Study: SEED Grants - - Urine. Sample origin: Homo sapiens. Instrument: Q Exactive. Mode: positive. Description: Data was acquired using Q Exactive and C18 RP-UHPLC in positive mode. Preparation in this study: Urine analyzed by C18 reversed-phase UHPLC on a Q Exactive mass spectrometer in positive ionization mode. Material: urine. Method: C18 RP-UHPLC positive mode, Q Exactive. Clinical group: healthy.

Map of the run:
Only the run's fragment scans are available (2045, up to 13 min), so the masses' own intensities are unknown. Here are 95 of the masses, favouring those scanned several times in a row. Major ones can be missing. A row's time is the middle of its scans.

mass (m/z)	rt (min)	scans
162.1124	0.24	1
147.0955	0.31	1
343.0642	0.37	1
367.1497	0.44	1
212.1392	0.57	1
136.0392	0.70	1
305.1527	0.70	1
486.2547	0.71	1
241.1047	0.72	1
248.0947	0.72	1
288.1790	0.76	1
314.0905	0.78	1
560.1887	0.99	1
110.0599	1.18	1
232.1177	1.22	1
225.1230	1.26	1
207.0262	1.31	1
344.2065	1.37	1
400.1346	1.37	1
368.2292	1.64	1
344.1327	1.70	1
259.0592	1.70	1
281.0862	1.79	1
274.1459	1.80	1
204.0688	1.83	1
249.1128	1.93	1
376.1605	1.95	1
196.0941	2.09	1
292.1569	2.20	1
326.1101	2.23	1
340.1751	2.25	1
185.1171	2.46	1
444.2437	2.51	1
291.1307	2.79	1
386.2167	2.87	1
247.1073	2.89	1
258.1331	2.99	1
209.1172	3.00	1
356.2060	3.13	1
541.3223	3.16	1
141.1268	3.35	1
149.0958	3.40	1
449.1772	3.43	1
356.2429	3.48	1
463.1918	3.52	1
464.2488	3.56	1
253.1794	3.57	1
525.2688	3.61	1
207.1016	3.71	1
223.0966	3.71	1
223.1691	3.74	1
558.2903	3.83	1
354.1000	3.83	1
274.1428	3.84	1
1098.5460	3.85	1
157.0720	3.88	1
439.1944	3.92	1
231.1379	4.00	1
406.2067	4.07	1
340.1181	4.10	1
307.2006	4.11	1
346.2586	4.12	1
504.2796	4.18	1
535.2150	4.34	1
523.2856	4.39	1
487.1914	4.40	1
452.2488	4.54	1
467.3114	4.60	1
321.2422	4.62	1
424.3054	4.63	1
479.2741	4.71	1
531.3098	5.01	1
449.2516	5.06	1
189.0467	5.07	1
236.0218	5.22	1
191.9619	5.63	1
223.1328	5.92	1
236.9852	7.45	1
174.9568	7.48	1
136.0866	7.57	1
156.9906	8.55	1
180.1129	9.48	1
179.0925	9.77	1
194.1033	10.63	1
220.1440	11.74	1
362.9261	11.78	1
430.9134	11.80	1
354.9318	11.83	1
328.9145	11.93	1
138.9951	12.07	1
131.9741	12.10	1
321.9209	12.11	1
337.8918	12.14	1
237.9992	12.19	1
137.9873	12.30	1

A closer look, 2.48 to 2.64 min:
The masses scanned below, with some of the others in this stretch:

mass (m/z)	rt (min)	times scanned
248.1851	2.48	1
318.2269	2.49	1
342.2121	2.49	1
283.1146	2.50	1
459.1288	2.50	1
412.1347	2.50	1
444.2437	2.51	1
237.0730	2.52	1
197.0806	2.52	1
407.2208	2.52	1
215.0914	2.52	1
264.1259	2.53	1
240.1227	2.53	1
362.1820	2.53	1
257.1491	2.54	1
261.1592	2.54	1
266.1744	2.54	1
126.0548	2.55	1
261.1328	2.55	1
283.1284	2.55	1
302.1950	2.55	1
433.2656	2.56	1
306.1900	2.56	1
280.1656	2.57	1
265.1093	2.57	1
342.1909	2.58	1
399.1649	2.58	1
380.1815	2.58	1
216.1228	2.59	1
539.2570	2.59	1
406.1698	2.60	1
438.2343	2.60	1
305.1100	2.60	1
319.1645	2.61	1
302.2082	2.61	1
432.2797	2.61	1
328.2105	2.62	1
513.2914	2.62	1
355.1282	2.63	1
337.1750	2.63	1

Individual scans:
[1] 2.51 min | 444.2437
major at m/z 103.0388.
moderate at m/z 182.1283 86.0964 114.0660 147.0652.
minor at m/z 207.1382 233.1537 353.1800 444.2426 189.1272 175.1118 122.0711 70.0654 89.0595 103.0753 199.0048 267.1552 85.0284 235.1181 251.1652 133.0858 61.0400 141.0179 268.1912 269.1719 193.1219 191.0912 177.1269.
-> Ion formula probably C18H38NO11+.
Peak formulas, by exact mass:
444.2426: precursor
353.1800: C15H29O9+ (loss of C3H9NO2)
268.1912: C15H26NO3+
235.1181: C10H19O6+
233.1537: C15H21O2+
207.1382: C13H19O2+
193.1219: C12H17O2+
191.0912: C8H15O5+
189.1272: C13H17O+
177.1269: C12H17O+
175.1118: C12H15O+
147.0652: C6H11O4+
141.0179: C6H5O4+
133.0858: C6H13O3+
103.0753: C5H11O2+
103.0388: C4H7O3+
89.0595: C4H9O2+
85.0284: C4H5O2+

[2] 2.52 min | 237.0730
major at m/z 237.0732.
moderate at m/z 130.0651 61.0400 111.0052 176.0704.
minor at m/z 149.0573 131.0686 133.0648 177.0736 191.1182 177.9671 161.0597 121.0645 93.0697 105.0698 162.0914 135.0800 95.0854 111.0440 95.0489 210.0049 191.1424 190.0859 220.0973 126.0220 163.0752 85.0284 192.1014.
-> Ion formula probably C10H14NaO5+.

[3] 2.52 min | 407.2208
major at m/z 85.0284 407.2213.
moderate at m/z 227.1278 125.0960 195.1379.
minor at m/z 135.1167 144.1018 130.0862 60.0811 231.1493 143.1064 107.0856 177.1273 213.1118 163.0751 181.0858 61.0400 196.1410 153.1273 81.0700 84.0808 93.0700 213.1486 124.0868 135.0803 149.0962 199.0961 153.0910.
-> Likely formula C18H34N2O6S ([M+H]+, ion C18H35N2O6S+). A better scan would help confirm this.
Peak formulas, by exact mass:
407.2213: precursor
227.1278: C12H19O4+
213.1118: C11H17O4+
195.1379: C12H19O2+
181.0858: C10H13O3+
177.1273: C12H17O+
163.0751: C10H11O2+
153.1273: C10H17O+
144.1018: C7H14NO2+
143.1064: C8H15O2+
135.1167: C10H15+
130.0862: C6H12NO2+
125.0960: C8H13O+
107.0856: C8H11+
85.0284: C4H5O2+
84.0808: C5H10N+
81.0700: C6H9+
60.0811: C3H10N+
Candidates for C18H34N2O6S [M+H]+, with the chance of each:
CCCCCC(CC(=O)OC(CC(=O)[O-])C[N+](C)(C)C)SCC(N)C(=O)O (in silico) 15%
none of these 85%

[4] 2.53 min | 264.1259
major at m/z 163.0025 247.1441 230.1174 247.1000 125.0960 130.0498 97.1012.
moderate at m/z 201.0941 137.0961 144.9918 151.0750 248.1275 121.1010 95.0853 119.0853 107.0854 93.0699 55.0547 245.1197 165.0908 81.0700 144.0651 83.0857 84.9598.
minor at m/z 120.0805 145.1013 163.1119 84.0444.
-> Mass differences fit NH3 to 247.1000. Low-mass fragments fit 145.1013 C11H13+, 144.0651 C6H10NO3+, 130.0498 C5H8NO3+, 125.0960 C8H13O+, 121.1010 C9H13+, 120.0805 C8H10N+, 119.0853 C9H11+, 107.0854 C8H11+, 97.1012 C7H13+, 95.0853 C7H11+, 93.0699 C7H9+, 84.0444 C4H6NO+, 83.0857 C6H11+, 81.0700 C6H9+, 55.0547 C4H7+.

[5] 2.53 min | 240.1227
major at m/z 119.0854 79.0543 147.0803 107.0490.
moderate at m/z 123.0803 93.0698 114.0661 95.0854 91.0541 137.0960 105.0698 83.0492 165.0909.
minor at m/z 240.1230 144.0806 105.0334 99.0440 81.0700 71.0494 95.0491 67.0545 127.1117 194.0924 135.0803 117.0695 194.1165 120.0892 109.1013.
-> A weak lead: FA 10:3;O amide of glycine, C12H17NO4, [M+H]+.
Peak formulas, by exact mass:
240.1230: precursor
194.1165: C11H16NO2+ (loss of CH2O2)
165.0909: C10H13O2+ (loss of C2H5NO2)
147.0803: C10H11O+ (loss of C2H7NO3)
144.0806: C10H10N+
137.0960: C9H13O+
135.0803: C9H11O+
127.1117: C8H15O+
123.0803: C8H11O+
119.0854: C9H11+
117.0695: C9H9+
109.1013: C8H13+
107.0490: C7H7O+
105.0698: C8H9+
105.0334: C7H5O+
99.0440: C5H7O2+
95.0854: C7H11+
95.0491: C6H7O+
93.0698: C7H9+
91.0541: C7H7+
83.0492: C5H7O+
81.0700: C6H9+
79.0543: C6H7+
71.0494: C4H7O+
67.0545: C5H7+

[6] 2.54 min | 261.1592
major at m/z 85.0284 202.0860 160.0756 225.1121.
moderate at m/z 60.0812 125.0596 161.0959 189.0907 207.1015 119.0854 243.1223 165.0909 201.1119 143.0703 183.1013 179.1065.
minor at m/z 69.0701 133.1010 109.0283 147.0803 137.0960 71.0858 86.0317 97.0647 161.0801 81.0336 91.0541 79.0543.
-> Likely COC(=O)C(Cc1c[nH]c2ccccc12)[N+](C)(C)C (C15H21N2O2, [M]+).
Peak formulas, by exact mass:
202.0860: C12H12NO2+ (*C(Cc1c[nH]c2ccccc12)C(=O)OC)
189.0907: C12H13O2+ (loss of C3H8N2)
179.1065: C11H15O2+ (loss of C4H6N2)
165.0909: C10H13O2+ (loss of C5H8N2)
161.0959: C11H13O+
160.0756: C10H10NO+
147.0803: C10H11O+
137.0960: C9H13O+
133.1010: C10H13+
125.0596: C7H9O2+
119.0854: C9H11+
109.0283: C6H5O2+
97.0647: C6H9O+
91.0541: C7H7+
85.0284: C4H5O2+
81.0336: C5H5O+
79.0543: C6H7+
71.0858: C5H11+
69.0701: C5H9+
60.0812: C3H10N+ protonated trimethylamine
Candidates for C15H21N2O2 [M]+, with the chance of each:
COC(=O)C(Cc1c[nH]c2ccccc12)[N+](C)(C)C 72%
none of these 28%

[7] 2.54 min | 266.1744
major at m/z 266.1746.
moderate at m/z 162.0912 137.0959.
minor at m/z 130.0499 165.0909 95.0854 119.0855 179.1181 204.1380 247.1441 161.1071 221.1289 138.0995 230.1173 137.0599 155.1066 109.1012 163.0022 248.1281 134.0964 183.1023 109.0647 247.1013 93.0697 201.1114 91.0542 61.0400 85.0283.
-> Ion formula probably C15H24NO3+. This spectrum alone may not be enough to confirm it.
Peak formulas, by exact mass:
266.1746: precursor
204.1380: C13H18NO+ (loss of C2H6O2)
183.1023: C10H15O3+ (loss of C5H9N)
165.0909: C10H13O2+
162.0912: C10H12NO+
155.1066: C9H15O2+
137.0959: C9H13O+
137.0599: C8H9O2+
134.0964: C9H12N+
130.0499: C5H8NO3+
119.0855: C9H11+
109.1012: C8H13+
109.0647: C7H9O+
95.0854: C7H11+
93.0697: C7H9+
91.0542: C7H7+
85.0283: C4H5O2+

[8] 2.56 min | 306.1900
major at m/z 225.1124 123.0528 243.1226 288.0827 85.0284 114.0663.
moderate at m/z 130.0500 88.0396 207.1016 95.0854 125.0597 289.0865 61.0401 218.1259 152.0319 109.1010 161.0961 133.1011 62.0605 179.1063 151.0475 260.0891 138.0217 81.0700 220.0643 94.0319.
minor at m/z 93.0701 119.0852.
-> Ion formula probably C14H28NO6+. Another ion of the same compound would help confirm this.
Peak formulas, by exact mass:
243.1226: C12H19O5+
225.1124: C12H17O4+
207.1016: C12H15O3+
179.1063: C11H15O2+
161.0961: C11H13O+
133.1011: C10H13+
130.0500: C5H8NO3+
119.0852: C9H11+
109.1010: C8H13+
95.0854: C7H11+
93.0701: C7H9+
88.0396: C3H6NO2+
85.0284: C4H5O2+
81.0700: C6H9+
62.0605: C2H8NO+

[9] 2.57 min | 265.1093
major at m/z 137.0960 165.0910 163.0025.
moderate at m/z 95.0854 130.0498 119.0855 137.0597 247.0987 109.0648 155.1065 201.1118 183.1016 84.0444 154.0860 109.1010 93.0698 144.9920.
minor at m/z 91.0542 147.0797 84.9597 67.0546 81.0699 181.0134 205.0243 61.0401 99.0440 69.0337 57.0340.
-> Mass differences fit H2O to 247.0987. Low-mass fragments fit 155.1065 C9H15O2+, 137.0960 C9H13O+, 119.0855 C9H11+, 109.1010 C8H13+, 109.0648 C7H9O+, 99.0440 C5H7O2+, 95.0854 C7H11+, 93.0698 C7H9+, 91.0542 C7H7+, 84.0444 C4H6NO+, 81.0699 C6H9+, 69.0337 C4H5O+, 67.0546 C5H7+, 57.0340 C3H5O+.

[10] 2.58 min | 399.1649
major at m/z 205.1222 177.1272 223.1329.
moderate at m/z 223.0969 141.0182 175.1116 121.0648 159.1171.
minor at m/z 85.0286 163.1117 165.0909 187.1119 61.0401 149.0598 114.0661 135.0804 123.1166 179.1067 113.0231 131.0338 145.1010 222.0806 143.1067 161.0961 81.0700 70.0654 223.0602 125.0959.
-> Ion formula probably C19H27O9+.
Peak formulas, by exact mass:
223.1329: C13H19O3+
223.0969: C12H15O4+
223.0602: C11H11O5+
205.1222: C13H17O2+
187.1119: C13H15O+
179.1067: C11H15O2+
177.1272: C12H17O+
175.1116: C12H15O+
165.0909: C10H13O2+
163.1117: C11H15O+
161.0961: C11H13O+
159.1171: C12H15+
149.0598: C9H9O2+
145.1010: C11H13+
143.1067: C8H15O2+
141.0182: C6H5O4+
135.0804: C9H11O+
131.0338: C5H7O4+
125.0959: C8H13O+
123.1166: C9H15+
121.0648: C8H9O+
113.0231: C5H5O3+
85.0286: C4H5O2+
81.0700: C6H9+

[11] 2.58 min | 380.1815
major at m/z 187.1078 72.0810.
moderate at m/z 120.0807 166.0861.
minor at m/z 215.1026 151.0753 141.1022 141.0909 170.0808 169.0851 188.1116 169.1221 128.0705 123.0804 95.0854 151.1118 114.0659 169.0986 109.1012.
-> [M+H]+ of C18H25N3O6; a weak lead is Asp-Val-Phe, CC(C)C(NC(=O)C(N)CC(=O)O)C(=O)NC(Cc1ccccc1)C(=O)O or something close to it.
Peak formulas, by exact mass:
215.1026: C9H15N2O4+
187.1078: C8H15N2O3+
170.0808: C8H12NO3+
169.1221: C10H17O2+
169.0851: C9H13O3+
166.0861: C9H12NO2+
151.0753: C9H11O2+
141.1022: C7H13N2O+
141.0909: C8H13O2+
128.0705: C6H10NO2+
123.0804: C8H11O+
120.0807: C8H10N+
72.0810: C4H10N+
Candidates for C18H25N3O6 [M+H]+, with the chance of each:
Asp-Val-Phe, CC(C)C(NC(=O)C(N)CC(=O)O)C(=O)NC(Cc1ccccc1)C(=O)O 29%
none of these 71%

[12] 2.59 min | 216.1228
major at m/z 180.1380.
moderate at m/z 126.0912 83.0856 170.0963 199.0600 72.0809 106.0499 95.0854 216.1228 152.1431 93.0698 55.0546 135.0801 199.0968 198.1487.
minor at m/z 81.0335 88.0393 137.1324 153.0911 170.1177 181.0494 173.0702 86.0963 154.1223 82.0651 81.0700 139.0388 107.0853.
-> Likely formula C10H17NO4 ([M+H]+, ion C10H18NO4+). Class: Carboxylic acids and derivatives.
Peak formulas, by exact mass:
216.1228: precursor
199.0968: C10H15O4+ (loss of NH3)
170.1177: C9H16NO2+ (loss of CH2O2)
154.1223: C9H16NO+ (loss of CH2O3)
153.0911: C9H13O2+ (loss of CH5NO2)
139.0388: C7H7O3+
135.0801: C9H11O+
126.0912: C7H12NO+ (loss of C3H6O3)
107.0853: C8H11+
106.0499: C3H8NO3+
95.0854: C7H11+
93.0698: C7H9+
88.0393: C3H6NO2+
86.0963: C5H12N+
83.0856: C6H11+
82.0651: C5H8N+
81.0700: C6H9+
81.0335: C5H5O+
72.0809: C4H10N+
55.0546: C4H7+

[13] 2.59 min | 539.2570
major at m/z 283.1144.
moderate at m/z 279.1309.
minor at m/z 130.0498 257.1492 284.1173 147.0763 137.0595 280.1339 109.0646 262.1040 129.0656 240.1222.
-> Likely formula C24H40N2O10 ([M+Na]+, ion C24H40N2NaO10+). Class: Carboxylic acids and derivatives.
Peak formulas, by exact mass:
279.1309: C12H20N2NaO4+
257.1492: C12H21N2O4+
147.0763: C5H11N2O3+
130.0498: C5H8NO3+

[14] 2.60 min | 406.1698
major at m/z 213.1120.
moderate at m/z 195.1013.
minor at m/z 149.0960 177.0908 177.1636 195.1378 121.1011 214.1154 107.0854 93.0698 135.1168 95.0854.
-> Likely formula C17H24O10 ([M+NH4]+, ion C17H28NO10+).
Peak formulas, by exact mass:
213.1120: C11H17O4+
195.1378: C12H19O2+
195.1013: C11H15O3+
177.1636: C13H21+
177.0908: C11H13O2+
149.0960: C10H13O+
121.1011: C9H13+

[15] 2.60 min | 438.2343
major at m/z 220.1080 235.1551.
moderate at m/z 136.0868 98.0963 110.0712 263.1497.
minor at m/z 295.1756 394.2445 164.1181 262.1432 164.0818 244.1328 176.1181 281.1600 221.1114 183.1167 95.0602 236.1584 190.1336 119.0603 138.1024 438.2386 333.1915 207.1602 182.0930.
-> Likely formula C10H14N2O3 ([2M+NH4]+, ion C20H32N5O6+). Another ion of the same compound would help confirm this.
Peak formulas, by exact mass:
438.2386: precursor
394.2445: C19H32N5O4+ (loss of CO2)
295.1756: C14H23N4O3+
281.1600: C13H21N4O3+
262.1432: C15H20NO3+
244.1328: C15H18NO2+
235.1551: C12H19N4O+
220.1080: C11H14N3O2+
183.1167: C14H15+
176.1181: C10H14N3+
164.1181: C9H14N3+
164.0818: C8H10N3O+
136.0868: C7H10N3+
110.0712: C5H8N3+
98.0963: C6H12N+
95.0602: C5H7N2+

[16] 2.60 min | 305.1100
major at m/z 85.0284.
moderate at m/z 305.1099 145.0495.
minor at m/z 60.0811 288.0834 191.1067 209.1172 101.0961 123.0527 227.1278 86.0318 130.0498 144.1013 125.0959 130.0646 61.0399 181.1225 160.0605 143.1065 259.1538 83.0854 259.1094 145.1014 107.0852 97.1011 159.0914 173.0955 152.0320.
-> Likely formula C13H18N2O5 ([M+Na]+, ion C13H18N2NaO5+). Class: Carboxylic acids and derivatives.
Peak formulas, by exact mass:
305.1099: precursor
288.0834: C13H15NNaO5+ (loss of NH3)
209.1172: C12H17O3+ (loss of CHN2NaO2)
191.1067: C12H15O2+
145.0495: C6H9O4+
144.1013: C7H14NO2+
130.0646: C9H8N+
130.0498: C5H8NO3+
125.0959: C8H13O+
123.0527: C4H8N2NaO+
101.0961: C6H13O+
85.0284: C4H5O2+
60.0811: C3H10N+

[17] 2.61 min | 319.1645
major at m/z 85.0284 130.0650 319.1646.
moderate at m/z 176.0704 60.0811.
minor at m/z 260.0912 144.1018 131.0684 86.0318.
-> Tentatively C[N+](C)(C)CC(CC(=O)[O-])OC(=O)Cc1c[nH]c2ccccc12 (C17H22N2O4, [M+H]+). Class: Indoles and derivatives.
Peak formulas, by exact mass:
319.1646: precursor
260.0912: C14H14NO4+ (loss of C3H9N)
176.0704: C10H10NO2+
144.1018: C7H14NO2+
130.0650: C9H8N+
85.0284: C4H5O2+
60.0811: C3H10N+
Candidates for C17H22N2O4 [M+H]+, with the chance of each:
C[N+](C)(C)CC(CC(=O)[O-])OC(=O)Cc1c[nH]c2ccccc12 63%
none of these 37%

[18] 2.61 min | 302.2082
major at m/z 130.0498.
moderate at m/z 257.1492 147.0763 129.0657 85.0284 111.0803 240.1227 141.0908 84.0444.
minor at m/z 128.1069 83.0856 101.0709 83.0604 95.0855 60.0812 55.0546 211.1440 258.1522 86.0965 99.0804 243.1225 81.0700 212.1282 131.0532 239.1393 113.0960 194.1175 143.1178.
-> Low-mass fragments fit 147.0763 C5H11N2O3+, 141.0908 C8H13O2+, 130.0498 C5H8NO3+, 129.0657 C5H9N2O2+, 128.1069 C7H14NO+, 111.0803 C7H11O+, 101.0709 C4H9N2O+, 95.0855 C7H11+, 85.0284 C4H5O2+, 84.0444 C4H6NO+, 83.0856 C6H11+, 83.0604 C4H7N2+, 60.0812 C3H10N+.

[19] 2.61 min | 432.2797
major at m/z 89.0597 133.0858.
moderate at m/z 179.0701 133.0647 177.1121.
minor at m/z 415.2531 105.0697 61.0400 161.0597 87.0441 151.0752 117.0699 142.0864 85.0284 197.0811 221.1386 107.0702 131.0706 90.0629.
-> Likely Nonaethylene glycol, OCCOCCOCCOCCOCCOCCOCCOCCOCCO (C18H38O10, [M+NH4]+). Class: Organooxygen compounds.
Peak formulas, by exact mass:
415.2531: C18H39O10+ (loss of NH3)
179.0701: C10H11O3+
177.1121: C8H17O4+ (*CCOCCOCCOCCO)
161.0597: C10H9O2+
151.0752: C9H11O2+
133.0858: C6H13O3+ (*CCOCCOCCO)
133.0647: C9H9O+
117.0699: C9H9+
105.0697: C8H9+
89.0597: C4H9O2+ (*CCOCCO)
87.0441: C4H7O2+
Candidates for C18H38O10 [M+NH4]+, with the chance of each:
Nonaethylene glycol, OCCOCCOCCOCCOCCOCCOCCOCCOCCO 76%
none of these 24%

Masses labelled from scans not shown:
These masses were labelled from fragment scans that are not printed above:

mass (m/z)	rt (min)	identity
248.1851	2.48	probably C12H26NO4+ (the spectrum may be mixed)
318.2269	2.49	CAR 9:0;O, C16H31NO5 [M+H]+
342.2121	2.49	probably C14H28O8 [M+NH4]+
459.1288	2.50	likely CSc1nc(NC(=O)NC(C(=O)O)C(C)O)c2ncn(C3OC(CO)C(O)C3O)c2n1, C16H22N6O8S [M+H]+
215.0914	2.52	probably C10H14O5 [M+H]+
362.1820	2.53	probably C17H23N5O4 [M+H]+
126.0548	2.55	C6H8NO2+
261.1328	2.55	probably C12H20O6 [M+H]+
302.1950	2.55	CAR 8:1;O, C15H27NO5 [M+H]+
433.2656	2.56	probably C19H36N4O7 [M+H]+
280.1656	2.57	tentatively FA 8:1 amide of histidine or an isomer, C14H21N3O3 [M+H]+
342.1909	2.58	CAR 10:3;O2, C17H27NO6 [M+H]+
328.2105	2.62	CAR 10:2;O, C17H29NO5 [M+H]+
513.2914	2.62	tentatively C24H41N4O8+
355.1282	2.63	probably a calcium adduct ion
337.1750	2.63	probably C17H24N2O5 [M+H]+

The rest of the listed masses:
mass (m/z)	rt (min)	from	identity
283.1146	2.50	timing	probably [M+Na]+ of the molecule that gives 261.1328 (C12H20O6)
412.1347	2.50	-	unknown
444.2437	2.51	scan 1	tentatively C18H38NO11+
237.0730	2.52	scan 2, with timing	probably [M+Na]+ of the molecule that gives 215.0914 (C10H14O5)
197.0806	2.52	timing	probably [M+H-H2O]+ of the molecule that gives 215.0914 (C10H14O5)
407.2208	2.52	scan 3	probably C18H34N2O6S [M+H]+
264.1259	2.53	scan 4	unknown
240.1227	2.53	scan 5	tentatively FA 10:3;O amide of glycine, C12H17NO4 [M+H]+
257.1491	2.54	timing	probably [M+NH4]+ of the molecule that gives 240.1227 (tentatively FA 10:3;O amide of glycine)
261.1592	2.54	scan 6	likely COC(=O)C(Cc1c[nH]c2ccccc12)[N+](C)(C)C, C15H21N2O2 [M]+
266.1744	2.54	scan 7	tentatively C15H24NO3+
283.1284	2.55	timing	probably [M+H]+ of the molecule that gives 305.1100 (C13H18N2O5)
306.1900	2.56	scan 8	tentatively C14H28NO6+
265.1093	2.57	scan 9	unknown
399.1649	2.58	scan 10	tentatively C19H27O9+
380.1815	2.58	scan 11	tentatively Asp-Val-Phe or an isomer, C18H25N3O6 [M+H]+
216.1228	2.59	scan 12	probably C10H17NO4 [M+H]+
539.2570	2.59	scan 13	probably C24H40N2O10 [M+Na]+
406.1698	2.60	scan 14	probably C17H24O10 [M+NH4]+
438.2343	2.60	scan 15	probably C10H14N2O3 [2M+NH4]+
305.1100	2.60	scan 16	probably C13H18N2O5 [M+Na]+
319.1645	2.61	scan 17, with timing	tentatively C[N+](C)(C)CC(CC(=O)[O-])OC(=O)Cc1c[nH]c2ccccc12, C17H22N2O4 [M+H]+, though it may just be [M+H-H2O]+ of the molecule that gives 337.1750 (C17H24N2O5)
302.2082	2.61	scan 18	unknown
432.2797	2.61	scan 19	likely Nonaethylene glycol, C18H38O10 [M+NH4]+, usually a lab contaminant

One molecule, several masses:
- At 2.52 min, 3 masses probably come from one molecule, C10H14O5: 215.0914 [M+H]+, 237.0730 [M+Na]+ and 197.0806 [M+H-H2O]+.
- At 2.53 min, 2 masses probably come from one molecule, tentatively FA 10:3;O amide of glycine (C12H17NO4): 240.1227 [M+H]+ and 257.1491 [M+NH4]+.
- At 2.55 min, 2 masses probably come from one molecule, C12H20O6: 261.1328 [M+H]+ and 283.1146 [M+Na]+.
- At 2.60 min, 2 masses probably come from one molecule, C13H18N2O5: 305.1100 [M+Na]+ and 283.1284 [M+H]+.